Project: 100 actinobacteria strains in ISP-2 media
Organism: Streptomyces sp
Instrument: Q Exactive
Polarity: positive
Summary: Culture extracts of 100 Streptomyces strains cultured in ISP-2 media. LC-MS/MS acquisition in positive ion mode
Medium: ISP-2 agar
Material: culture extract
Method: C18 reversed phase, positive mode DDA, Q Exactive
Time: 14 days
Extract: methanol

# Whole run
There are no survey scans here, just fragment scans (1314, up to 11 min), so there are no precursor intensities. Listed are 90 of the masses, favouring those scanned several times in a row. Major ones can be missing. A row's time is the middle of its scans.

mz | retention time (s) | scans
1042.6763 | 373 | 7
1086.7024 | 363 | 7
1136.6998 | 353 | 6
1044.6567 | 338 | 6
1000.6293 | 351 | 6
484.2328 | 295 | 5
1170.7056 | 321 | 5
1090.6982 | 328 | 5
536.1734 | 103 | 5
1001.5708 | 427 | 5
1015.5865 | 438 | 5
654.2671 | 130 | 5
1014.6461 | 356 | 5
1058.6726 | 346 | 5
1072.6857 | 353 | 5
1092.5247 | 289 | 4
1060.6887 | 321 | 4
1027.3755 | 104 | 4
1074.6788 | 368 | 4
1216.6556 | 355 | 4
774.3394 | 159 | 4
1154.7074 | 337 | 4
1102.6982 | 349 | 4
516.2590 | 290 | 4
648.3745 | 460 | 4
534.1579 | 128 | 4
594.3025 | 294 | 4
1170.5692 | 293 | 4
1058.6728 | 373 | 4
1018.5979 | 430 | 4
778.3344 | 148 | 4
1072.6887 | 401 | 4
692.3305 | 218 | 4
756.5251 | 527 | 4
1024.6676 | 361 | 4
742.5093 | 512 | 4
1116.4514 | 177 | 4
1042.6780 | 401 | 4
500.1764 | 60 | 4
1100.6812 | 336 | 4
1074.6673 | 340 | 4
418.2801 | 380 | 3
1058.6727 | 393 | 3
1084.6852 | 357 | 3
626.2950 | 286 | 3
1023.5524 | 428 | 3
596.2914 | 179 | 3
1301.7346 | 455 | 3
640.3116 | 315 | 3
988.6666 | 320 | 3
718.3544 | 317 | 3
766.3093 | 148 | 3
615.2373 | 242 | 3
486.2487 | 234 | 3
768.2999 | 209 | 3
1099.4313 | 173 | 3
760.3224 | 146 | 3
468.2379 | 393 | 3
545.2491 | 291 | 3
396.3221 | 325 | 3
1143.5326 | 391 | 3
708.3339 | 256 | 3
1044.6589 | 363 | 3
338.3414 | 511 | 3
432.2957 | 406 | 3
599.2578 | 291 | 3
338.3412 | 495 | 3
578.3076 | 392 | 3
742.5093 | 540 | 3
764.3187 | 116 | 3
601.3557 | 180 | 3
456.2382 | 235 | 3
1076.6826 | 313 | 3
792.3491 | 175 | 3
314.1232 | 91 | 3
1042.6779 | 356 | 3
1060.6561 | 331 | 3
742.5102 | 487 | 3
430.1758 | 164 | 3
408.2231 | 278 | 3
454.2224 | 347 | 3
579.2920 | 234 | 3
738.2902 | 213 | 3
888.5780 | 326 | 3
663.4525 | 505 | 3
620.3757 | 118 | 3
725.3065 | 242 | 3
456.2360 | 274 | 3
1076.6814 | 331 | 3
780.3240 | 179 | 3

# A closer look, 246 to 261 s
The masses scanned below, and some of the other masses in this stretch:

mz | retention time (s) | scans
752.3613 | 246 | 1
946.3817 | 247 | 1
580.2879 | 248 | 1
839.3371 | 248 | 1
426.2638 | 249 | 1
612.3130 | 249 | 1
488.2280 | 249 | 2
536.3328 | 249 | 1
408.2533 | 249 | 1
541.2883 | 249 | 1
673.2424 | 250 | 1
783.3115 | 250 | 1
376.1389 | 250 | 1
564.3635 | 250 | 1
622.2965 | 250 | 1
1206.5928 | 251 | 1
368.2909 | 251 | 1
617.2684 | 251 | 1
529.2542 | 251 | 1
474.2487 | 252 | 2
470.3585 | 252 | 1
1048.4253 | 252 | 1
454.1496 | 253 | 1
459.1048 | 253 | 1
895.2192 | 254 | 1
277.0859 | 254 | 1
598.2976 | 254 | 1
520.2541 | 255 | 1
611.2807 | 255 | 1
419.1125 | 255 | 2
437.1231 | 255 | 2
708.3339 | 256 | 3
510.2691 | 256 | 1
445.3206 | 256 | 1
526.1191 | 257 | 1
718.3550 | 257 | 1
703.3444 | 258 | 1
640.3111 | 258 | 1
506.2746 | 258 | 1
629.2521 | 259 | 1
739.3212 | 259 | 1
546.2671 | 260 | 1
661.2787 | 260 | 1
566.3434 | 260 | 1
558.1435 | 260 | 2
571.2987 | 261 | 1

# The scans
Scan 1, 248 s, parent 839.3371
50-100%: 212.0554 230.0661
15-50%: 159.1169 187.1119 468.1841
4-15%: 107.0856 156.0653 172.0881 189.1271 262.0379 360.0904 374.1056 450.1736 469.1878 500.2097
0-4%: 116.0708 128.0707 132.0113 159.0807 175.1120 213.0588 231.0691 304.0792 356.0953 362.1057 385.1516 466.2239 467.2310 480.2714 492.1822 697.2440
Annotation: Low-mass fragments fit 159.1169 C12H15+, 107.0856 C8H11+.

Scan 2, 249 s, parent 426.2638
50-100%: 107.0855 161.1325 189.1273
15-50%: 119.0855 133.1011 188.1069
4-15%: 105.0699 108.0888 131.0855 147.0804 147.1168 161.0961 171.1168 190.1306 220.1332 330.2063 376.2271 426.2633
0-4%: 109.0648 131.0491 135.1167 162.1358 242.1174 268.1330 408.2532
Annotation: The ion is C26H36NO4+.
Peak assignments:
- 426.2633 precursor
- 376.2271 C25H30NO2+
- 330.2063 C20H28NO3+ (loss of C6H8O)
- 220.1332 C13H18NO2+
- 189.1273 C13H17O+
- 188.1069 C12H14NO+
- 171.1168 C13H15+
- 161.1325 C12H17+
- 161.0961 C11H13O+
- 147.1168 C11H15+
- 147.0804 C10H11O+
- 133.1011 C10H13+
- 131.0855 C10H11+
- 119.0855 C9H11+
- 107.0855 C8H11+
- 105.0699 C8H9+

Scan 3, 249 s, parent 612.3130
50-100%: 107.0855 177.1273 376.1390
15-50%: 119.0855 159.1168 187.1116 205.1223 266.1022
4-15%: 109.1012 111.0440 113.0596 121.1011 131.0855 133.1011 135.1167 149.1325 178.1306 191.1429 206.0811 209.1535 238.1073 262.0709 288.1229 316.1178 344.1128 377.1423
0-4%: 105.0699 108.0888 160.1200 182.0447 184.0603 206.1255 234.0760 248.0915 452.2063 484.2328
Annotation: C29H46N3O11+; most likely C29H42N2O11 as [M+NH4]+. No structure assigned. Another ion of the same compound would help confirm this.
Peak assignments:
- 376.1390 C19H22NO7+
- 316.1178 C17H18NO5+
- 288.1229 C16H18NO4+
- 266.1022 C13H16NO5+
- 262.0709 C13H12NO5+
- 238.1073 C12H16NO4+
- 209.1535 C13H21O2+
- 206.0811 C11H12NO3+
- 205.1223 C13H17O2+
- 191.1429 C13H19O+
- 187.1116 C13H15O+
- 177.1273 C12H17O+
- 159.1168 C12H15+
- 149.1325 C11H17+
- 135.1167 C10H15+
- 133.1011 C10H13+
- 131.0855 C10H11+
- 121.1011 C9H13+
- 119.0855 C9H11+
- 113.0596 C6H9O2+
- 111.0440 C6H7O2+
- 109.1012 C8H13+
- 107.0855 C8H11+

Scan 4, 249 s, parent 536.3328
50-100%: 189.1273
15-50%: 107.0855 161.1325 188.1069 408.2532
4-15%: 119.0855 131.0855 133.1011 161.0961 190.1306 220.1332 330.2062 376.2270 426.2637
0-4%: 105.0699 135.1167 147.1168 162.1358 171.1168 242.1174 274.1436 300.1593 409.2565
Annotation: Likely EH21A2, COC1CCC=C(C)C(=O)Nc2cc(O)cc(c2)CC(C)CC(OC)C(O)C(C)C=C(C)C1OC(N)=O or a close isomer (C28H42N2O7, [M+NH4]+).
Peak assignments:
- 426.2637 C26H36NO4+
- 408.2532 C26H34NO3+
- 376.2270 C25H30NO2+
- 330.2062 C20H28NO3+
- 220.1332 C13H18NO2+
- 189.1273 C13H17O+
- 188.1069 C12H14NO+
- 161.1325 C12H17+
- 161.0961 C11H13O+
- 133.1011 C10H13+
- 131.0855 C10H11+
- 119.0855 C9H11+
- 107.0855 C8H11+
Possible structures for C28H42N2O7 [M+NH4]+ (probability):
- EH21A2, COC1CCC=C(C)C(=O)Nc2cc(O)cc(c2)CC(C)CC(OC)C(O)C(C)C=C(C)C1OC(N)=O: 10%
- not listed: 90%

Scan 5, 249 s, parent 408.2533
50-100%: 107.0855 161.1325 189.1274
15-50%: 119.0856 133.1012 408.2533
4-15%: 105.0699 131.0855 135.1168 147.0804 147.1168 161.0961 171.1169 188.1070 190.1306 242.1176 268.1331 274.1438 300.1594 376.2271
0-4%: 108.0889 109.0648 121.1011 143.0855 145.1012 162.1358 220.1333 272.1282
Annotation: The ion is C26H34NO3+.
Peak assignments:
- 408.2533 precursor
- 376.2271 C25H30NO2+ (loss of CH4O)
- 300.1594 C18H22NO3+
- 274.1438 C16H20NO3+
- 268.1331 C17H18NO2+
- 242.1176 C15H16NO2+
- 189.1274 C13H17O+
- 188.1070 C12H14NO+
- 171.1169 C13H15+
- 161.1325 C12H17+
- 161.0961 C11H13O+
- 147.1168 C11H15+
- 147.0804 C10H11O+
- 135.1168 C10H15+
- 133.1012 C10H13+
- 131.0855 C10H11+
- 119.0856 C9H11+
- 107.0855 C8H11+
- 105.0699 C8H9+

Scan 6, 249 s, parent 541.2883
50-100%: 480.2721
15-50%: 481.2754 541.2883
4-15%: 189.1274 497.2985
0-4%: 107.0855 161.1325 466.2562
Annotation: Appears at about the same time as scan 4, and together they fit one molecule, C28H42N2O7, as [M+NH4]+ there and [M+Na]+ here. That would make the ion C28H42N2NaO7+.
Peak assignments:
- 541.2883 precursor
- 497.2985 C27H42N2NaO5+ (loss of CO2)
- 480.2721 C27H39NNaO5+ (loss of CH3NO2)
- 189.1274 C13H17O+

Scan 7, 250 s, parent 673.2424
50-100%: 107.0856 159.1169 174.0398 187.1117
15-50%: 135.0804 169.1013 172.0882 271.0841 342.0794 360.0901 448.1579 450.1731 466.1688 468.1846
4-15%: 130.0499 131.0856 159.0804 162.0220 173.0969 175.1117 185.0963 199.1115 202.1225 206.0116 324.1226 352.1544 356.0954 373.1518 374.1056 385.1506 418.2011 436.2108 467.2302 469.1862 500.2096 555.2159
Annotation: Low-mass fragments fit 169.1013 C13H13+, 159.1169 C12H15+, 131.0856 C10H11+, 130.0499 C5H8NO3+, 107.0856 C8H11+. Tentative formulas, best first: C33H41N2O11S+, score 0.10.

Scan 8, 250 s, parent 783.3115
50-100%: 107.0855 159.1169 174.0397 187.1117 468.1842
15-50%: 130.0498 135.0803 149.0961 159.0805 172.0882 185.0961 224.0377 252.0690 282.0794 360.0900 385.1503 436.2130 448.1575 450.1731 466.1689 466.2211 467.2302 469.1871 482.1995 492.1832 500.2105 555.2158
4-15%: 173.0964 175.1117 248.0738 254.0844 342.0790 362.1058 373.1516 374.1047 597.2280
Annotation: Low-mass fragments fit 159.1169 C12H15+, 149.0961 C10H13O+, 130.0498 C5H8NO3+, 107.0855 C8H11+.

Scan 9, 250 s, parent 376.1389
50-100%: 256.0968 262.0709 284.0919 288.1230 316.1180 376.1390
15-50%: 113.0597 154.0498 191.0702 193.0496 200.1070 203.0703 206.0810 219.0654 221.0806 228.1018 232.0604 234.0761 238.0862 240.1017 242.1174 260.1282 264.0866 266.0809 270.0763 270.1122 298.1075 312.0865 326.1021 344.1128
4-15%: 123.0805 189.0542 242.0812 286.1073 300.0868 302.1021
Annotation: C19H22NO7+; most likely C19H21NO7 as [M+H]+. No structure assigned.
Peak assignments:
- 376.1390 precursor
- 344.1128 C18H18NO6+ (loss of CH4O)
- 326.1021 C18H16NO5+
- 316.1180 C17H18NO5+ (loss of C2H4O2)
- 312.0865 C17H14NO5+
- 302.1021 C16H16NO5+ (loss of C3H6O2)
- 300.0868 C16H14NO5+ (loss of C3H8O2)
- 298.1075 C17H16NO4+ (loss of C2H6O3)
- 288.1230 C16H18NO4+ (loss of C3H4O3)
- 286.1073 C16H16NO4+ (loss of C3H6O3)
- 284.0919 C16H14NO4+ (loss of C3H8O3)
- 270.1122 C16H16NO3+
- 270.0763 C15H12NO4+
- 266.0809 C16H12NO3+
- 264.0866 C13H14NO5+
- 262.0709 C13H12NO5+
- 260.1282 C15H18NO3+
- 256.0968 C15H14NO3+
- 242.1174 C15H16NO2+
- 242.0812 C14H12NO3+
- 240.1017 C15H14NO2+
- 238.0862 C15H12NO2+
- 234.0761 C12H12NO4+
- 232.0604 C12H10NO4+
- 228.1018 C14H14NO2+
- 221.0806 C12H13O4+
- 219.0654 C12H11O4+
- 206.0810 C11H12NO3+
- 203.0703 C12H11O3+
- 200.1070 C13H14NO+
- 193.0496 C10H9O4+
- 191.0702 C11H11O3+
- 189.0542 C11H9O3+
- 154.0498 C7H8NO3+
- 123.0805 C8H11O+
- 113.0597 C6H9O2+

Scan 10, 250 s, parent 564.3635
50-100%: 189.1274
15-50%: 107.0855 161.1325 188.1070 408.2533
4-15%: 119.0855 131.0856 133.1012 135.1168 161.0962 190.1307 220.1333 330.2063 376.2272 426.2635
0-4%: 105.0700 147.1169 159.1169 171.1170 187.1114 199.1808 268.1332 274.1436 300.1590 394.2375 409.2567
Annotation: [M+NH4]+ of C30H46N2O7; a weak lead is CCc1c(O)cc2cc1CC(C)CC(OC)C(O)C(C)C=C(C)C(OC(N)=O)C(OC)CCC=C(C)C(=O)N2 or something close to it.
Peak assignments:
- 330.2063 C20H28NO3+
- 220.1333 C13H18NO2+
- 189.1274 C13H17O+
- 188.1070 C12H14NO+
- 161.1325 C12H17+
- 161.0962 C11H13O+
- 135.1168 C10H15+
- 133.1012 C10H13+
- 131.0856 C10H11+
- 119.0855 C9H11+
- 107.0855 C8H11+

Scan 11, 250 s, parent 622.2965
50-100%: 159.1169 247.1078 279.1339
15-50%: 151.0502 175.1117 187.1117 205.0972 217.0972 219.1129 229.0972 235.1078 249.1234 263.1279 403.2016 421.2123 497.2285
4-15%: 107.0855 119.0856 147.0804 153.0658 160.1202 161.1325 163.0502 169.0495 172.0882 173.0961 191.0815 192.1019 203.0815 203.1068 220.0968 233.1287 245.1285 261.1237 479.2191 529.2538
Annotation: Low-mass fragments fit 161.1325 C12H17+, 159.1169 C12H15+, 119.0856 C9H11+, 107.0855 C8H11+.

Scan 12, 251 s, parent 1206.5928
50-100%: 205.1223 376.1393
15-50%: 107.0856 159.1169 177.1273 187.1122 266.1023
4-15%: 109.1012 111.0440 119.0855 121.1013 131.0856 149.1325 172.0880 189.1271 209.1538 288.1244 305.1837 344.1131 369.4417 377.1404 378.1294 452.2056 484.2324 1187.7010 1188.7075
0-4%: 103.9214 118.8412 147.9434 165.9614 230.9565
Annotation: Elutes with scan 3, and together they fit one molecule, C29H42N2O11, as [M+NH4]+ there and [2M+NH4]+ here. So this ion is probably C58H88N5O22+.
Peak assignments:
- 209.1538 C13H21O2+
- 205.1223 C13H17O2+
- 189.1271 C13H17O+
- 187.1122 C13H15O+
- 177.1273 C12H17O+
- 159.1169 C12H15+
- 149.1325 C11H17+
- 131.0856 C10H11+
- 121.1013 C9H13+
- 119.0855 C9H11+
- 111.0440 C6H7O2+
- 109.1012 C8H13+
- 107.0856 C8H11+

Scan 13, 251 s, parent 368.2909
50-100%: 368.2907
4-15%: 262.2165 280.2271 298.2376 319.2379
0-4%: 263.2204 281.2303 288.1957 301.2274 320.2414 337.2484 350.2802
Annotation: C20H38N3O3+; most likely C20H37N3O3 as [M+H]+. No structure assigned. Class: Prenol lipids.
Peak assignments:
- 368.2907 precursor
- 350.2802 C20H36N3O2+ (loss of H2O)
- 337.2484 C19H33N2O3+ (loss of CH5N)
- 319.2379 C19H31N2O2+
- 301.2274 C19H29N2O+
- 298.2376 C17H32NO3+ (loss of C3H6N2)
- 280.2271 C17H30NO2+ (loss of C3H8N2O)
- 262.2165 C17H28NO+
Possible structures for C20H37N3O3 [M+H]+ (probability):
- C=C(CCCO)C1CCC(C)(O)C2CCC(O)(CCNC(=N)NC)C2C1: 36%
- not listed: 64%

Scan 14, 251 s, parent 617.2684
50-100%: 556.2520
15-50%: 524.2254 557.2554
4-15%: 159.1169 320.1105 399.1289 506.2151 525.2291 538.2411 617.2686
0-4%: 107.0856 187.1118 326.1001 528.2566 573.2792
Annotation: Comes out with scan 3, and together they fit one molecule, C29H42N2O11, as [M+NH4]+ there and [M+Na]+ here. The ion is then C29H42N2NaO11+.
Peak assignments:
- 617.2686 precursor
- 556.2520 C28H39NNaO9+ (loss of CH3NO2)
- 538.2411 C28H37NNaO8+ (loss of CH5NO3)
- 399.1289 C18H23O10+
- 320.1105 C14H19NNaO6+
- 159.1169 C12H15+

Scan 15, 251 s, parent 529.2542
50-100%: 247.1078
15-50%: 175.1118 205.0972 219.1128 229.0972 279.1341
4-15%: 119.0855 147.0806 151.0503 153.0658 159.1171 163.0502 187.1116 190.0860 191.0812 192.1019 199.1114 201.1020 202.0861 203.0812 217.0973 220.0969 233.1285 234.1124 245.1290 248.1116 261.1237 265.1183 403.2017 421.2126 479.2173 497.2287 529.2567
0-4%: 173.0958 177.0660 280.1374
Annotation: Ion formula probably C28H37N2O8+.
Peak assignments:
- 529.2567 precursor
- 497.2287 C27H33N2O7+ (loss of CH4O)
- 479.2173 C27H31N2O6+
- 421.2126 C25H29N2O4+
- 403.2017 C25H27N2O3+
- 279.1341 C14H19N2O4+
- 265.1183 C13H17N2O4+
- 261.1237 C14H17N2O3+
- 247.1078 C13H15N2O3+
- 245.1290 C14H17N2O2+
- 234.1124 C13H16NO3+
- 233.1285 C13H17N2O2+
- 229.0972 C13H13N2O2+
- 220.0969 C12H14NO3+
- 219.1128 C12H15N2O2+
- 217.0973 C12H13N2O2+
- 205.0972 C11H13N2O2+
- 203.0812 C11H11N2O2+
- 202.0861 C12H12NO2+
- 201.1020 C12H13N2O+
- 199.1114 C14H15O+
- 192.1019 C11H14NO2+
- 191.0812 C10H11N2O2+
- 190.0860 C11H12NO2+
- 187.1116 C13H15O+
- 175.1118 C12H15O+
- 163.0502 C8H7N2O2+
- 159.1171 C12H15+
- 153.0658 C7H9N2O2+
- 151.0503 C7H7N2O2+
- 147.0806 C10H11O+
- 119.0855 C9H11+

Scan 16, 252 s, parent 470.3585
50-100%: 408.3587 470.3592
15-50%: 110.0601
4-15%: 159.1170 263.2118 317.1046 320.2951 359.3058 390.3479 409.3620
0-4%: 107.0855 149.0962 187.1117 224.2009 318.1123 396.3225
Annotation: Low-mass fragments fit 110.0601 C6H8NO+. Tentative formulas, best first: C25H48N3O5+, score 0.27.

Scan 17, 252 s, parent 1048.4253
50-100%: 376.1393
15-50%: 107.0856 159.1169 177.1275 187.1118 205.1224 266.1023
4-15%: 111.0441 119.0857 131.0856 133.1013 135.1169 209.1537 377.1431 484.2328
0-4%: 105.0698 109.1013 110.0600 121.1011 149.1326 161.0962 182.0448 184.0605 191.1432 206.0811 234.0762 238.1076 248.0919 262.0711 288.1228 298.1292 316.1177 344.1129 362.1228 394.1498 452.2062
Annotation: Low-mass fragments fit 159.1169 C12H15+, 133.1013 C10H13+, 131.0856 C10H11+, 119.0857 C9H11+, 111.0441 C6H7O2+, 107.0856 C8H11+.

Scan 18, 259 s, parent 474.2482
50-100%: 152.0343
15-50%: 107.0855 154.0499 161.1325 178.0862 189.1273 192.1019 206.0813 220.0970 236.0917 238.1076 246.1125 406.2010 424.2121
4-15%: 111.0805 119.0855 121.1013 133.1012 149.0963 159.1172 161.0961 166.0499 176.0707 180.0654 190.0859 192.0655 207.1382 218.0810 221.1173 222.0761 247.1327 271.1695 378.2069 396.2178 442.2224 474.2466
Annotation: Ion formula probably C26H36NO7+.
Peak assignments:
- 474.2466 precursor
- 442.2224 C25H32NO6+ (loss of CH4O)
- 424.2121 C25H30NO5+
- 406.2010 C25H28NO4+
- 396.2178 C24H30NO4+ (loss of C2H6O3)
- 378.2069 C24H28NO3+
- 271.1695 C18H23O2+
- 247.1327 C15H19O3+
- 246.1125 C14H16NO3+
- 238.1076 C12H16NO4+
- 236.0917 C12H14NO4+
- 222.0761 C11H12NO4+
- 221.1173 C13H17O3+
- 220.0970 C12H14NO3+
- 218.0810 C12H12NO3+
- 207.1382 C13H19O2+
- 206.0813 C11H12NO3+
- 192.1019 C11H14NO2+
- 192.0655 C10H10NO3+
- 190.0859 C11H12NO2+
- 189.1273 C13H17O+
- 180.0654 C9H10NO3+
- 178.0862 C10H12NO2+
- 176.0707 C10H10NO2+
- 166.0499 C8H8NO3+
- 161.1325 C12H17+
- 161.0961 C11H13O+
- 159.1172 C12H15+
- 154.0499 C7H8NO3+
- 152.0343 C7H6NO3+
- 149.0963 C10H13O+
- 133.1012 C10H13+
- 121.1013 C9H13+
- 119.0855 C9H11+
- 111.0805 C7H11O+
- 107.0855 C8H11+

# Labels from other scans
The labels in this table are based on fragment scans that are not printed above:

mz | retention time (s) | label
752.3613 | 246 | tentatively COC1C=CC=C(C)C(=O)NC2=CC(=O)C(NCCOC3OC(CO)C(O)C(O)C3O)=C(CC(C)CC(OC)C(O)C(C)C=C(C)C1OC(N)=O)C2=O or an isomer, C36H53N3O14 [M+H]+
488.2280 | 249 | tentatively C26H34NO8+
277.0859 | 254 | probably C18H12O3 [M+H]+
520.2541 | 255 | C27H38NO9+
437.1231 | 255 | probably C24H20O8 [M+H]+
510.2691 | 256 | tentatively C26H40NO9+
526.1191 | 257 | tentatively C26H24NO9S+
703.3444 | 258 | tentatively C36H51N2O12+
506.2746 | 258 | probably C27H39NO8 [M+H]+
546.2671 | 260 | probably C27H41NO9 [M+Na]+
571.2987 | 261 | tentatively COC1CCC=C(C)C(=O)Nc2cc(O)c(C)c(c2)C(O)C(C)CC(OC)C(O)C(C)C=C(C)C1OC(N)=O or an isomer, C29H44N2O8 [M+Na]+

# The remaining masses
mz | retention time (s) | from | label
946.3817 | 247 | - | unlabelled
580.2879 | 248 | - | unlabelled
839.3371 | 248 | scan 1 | unlabelled
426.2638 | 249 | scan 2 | C26H36NO4+
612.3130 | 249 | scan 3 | probably C29H42N2O11 [M+NH4]+
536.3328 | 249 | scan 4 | likely EH21A2 or an isomer, C28H42N2O7 [M+NH4]+
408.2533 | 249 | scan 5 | C26H34NO3+
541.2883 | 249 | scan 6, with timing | probably [M+Na]+ of the molecule that gives 536.3328 (likely EH21A2 or an isomer)
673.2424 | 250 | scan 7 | unlabelled
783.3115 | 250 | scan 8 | unlabelled
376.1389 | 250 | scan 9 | probably C19H21NO7 [M+H]+
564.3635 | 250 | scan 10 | tentatively CCc1c(O)cc2cc1CC(C)CC(OC)C(O)C(C)C=C(C)C(OC(N)=O)C(OC)CCC=C(C)C(=O)N2 or an isomer, C30H46N2O7 [M+NH4]+
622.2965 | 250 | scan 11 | unlabelled
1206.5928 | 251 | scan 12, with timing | probably [2M+NH4]+ of the molecule that gives 612.3130 (C29H42N2O11)
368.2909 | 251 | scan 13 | probably C20H37N3O3 [M+H]+
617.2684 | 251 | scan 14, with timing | probably [M+Na]+ of the molecule that gives 612.3130 (C29H42N2O11)
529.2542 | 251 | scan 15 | tentatively C28H37N2O8+
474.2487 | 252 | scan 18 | tentatively C26H36NO7+
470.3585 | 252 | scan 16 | unlabelled
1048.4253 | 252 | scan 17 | unlabelled
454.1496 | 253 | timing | probably [M+NH4]+ of the molecule that gives 437.1231 (C24H20O8)
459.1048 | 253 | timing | probably [M+Na]+ of the molecule that gives 437.1231 (C24H20O8)
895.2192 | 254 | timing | probably [2M+Na]+ of the molecule that gives 437.1231 (C24H20O8)
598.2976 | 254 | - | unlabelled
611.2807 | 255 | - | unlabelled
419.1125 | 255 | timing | probably [M+H-H2O]+ of the molecule that gives 437.1231 (C24H20O8)
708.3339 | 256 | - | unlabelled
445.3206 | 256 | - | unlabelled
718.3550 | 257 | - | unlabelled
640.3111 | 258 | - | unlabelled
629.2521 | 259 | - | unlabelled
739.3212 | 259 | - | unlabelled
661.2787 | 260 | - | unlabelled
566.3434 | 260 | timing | probably [M+NH4]+ of the molecule that gives 571.2987 (C29H44N2O8)
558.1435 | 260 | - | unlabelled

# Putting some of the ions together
- At 249 s, 3 masses probably come from one molecule, C29H42N2O11: 612.3130 [M+NH4]+, 617.2684 [M+Na]+ and 1206.5928 [2M+NH4]+.
- At 249 s, 2 masses probably come from one molecule, likely EH21A2 or an isomer (C28H42N2O7): 536.3328 [M+NH4]+ and 541.2883 [M+Na]+.
- At 255 s, 5 masses probably come from one molecule, C24H20O8: 437.1231 [M+H]+, 459.1048 [M+Na]+, 454.1496 [M+NH4]+, 419.1125 [M+H-H2O]+ and 895.2192 [2M+Na]+.
- At 261 s, 2 masses probably come from one molecule, tentatively COC1CCC=C(C)C(=O)Nc2cc(O)c(C)c(c2)C(O)C(C)CC(OC)C(O)C(C)C=C(C)C1OC(N)=O or an isomer (C29H44N2O8): 571.2987 [M+Na]+ and 566.3434 [M+NH4]+.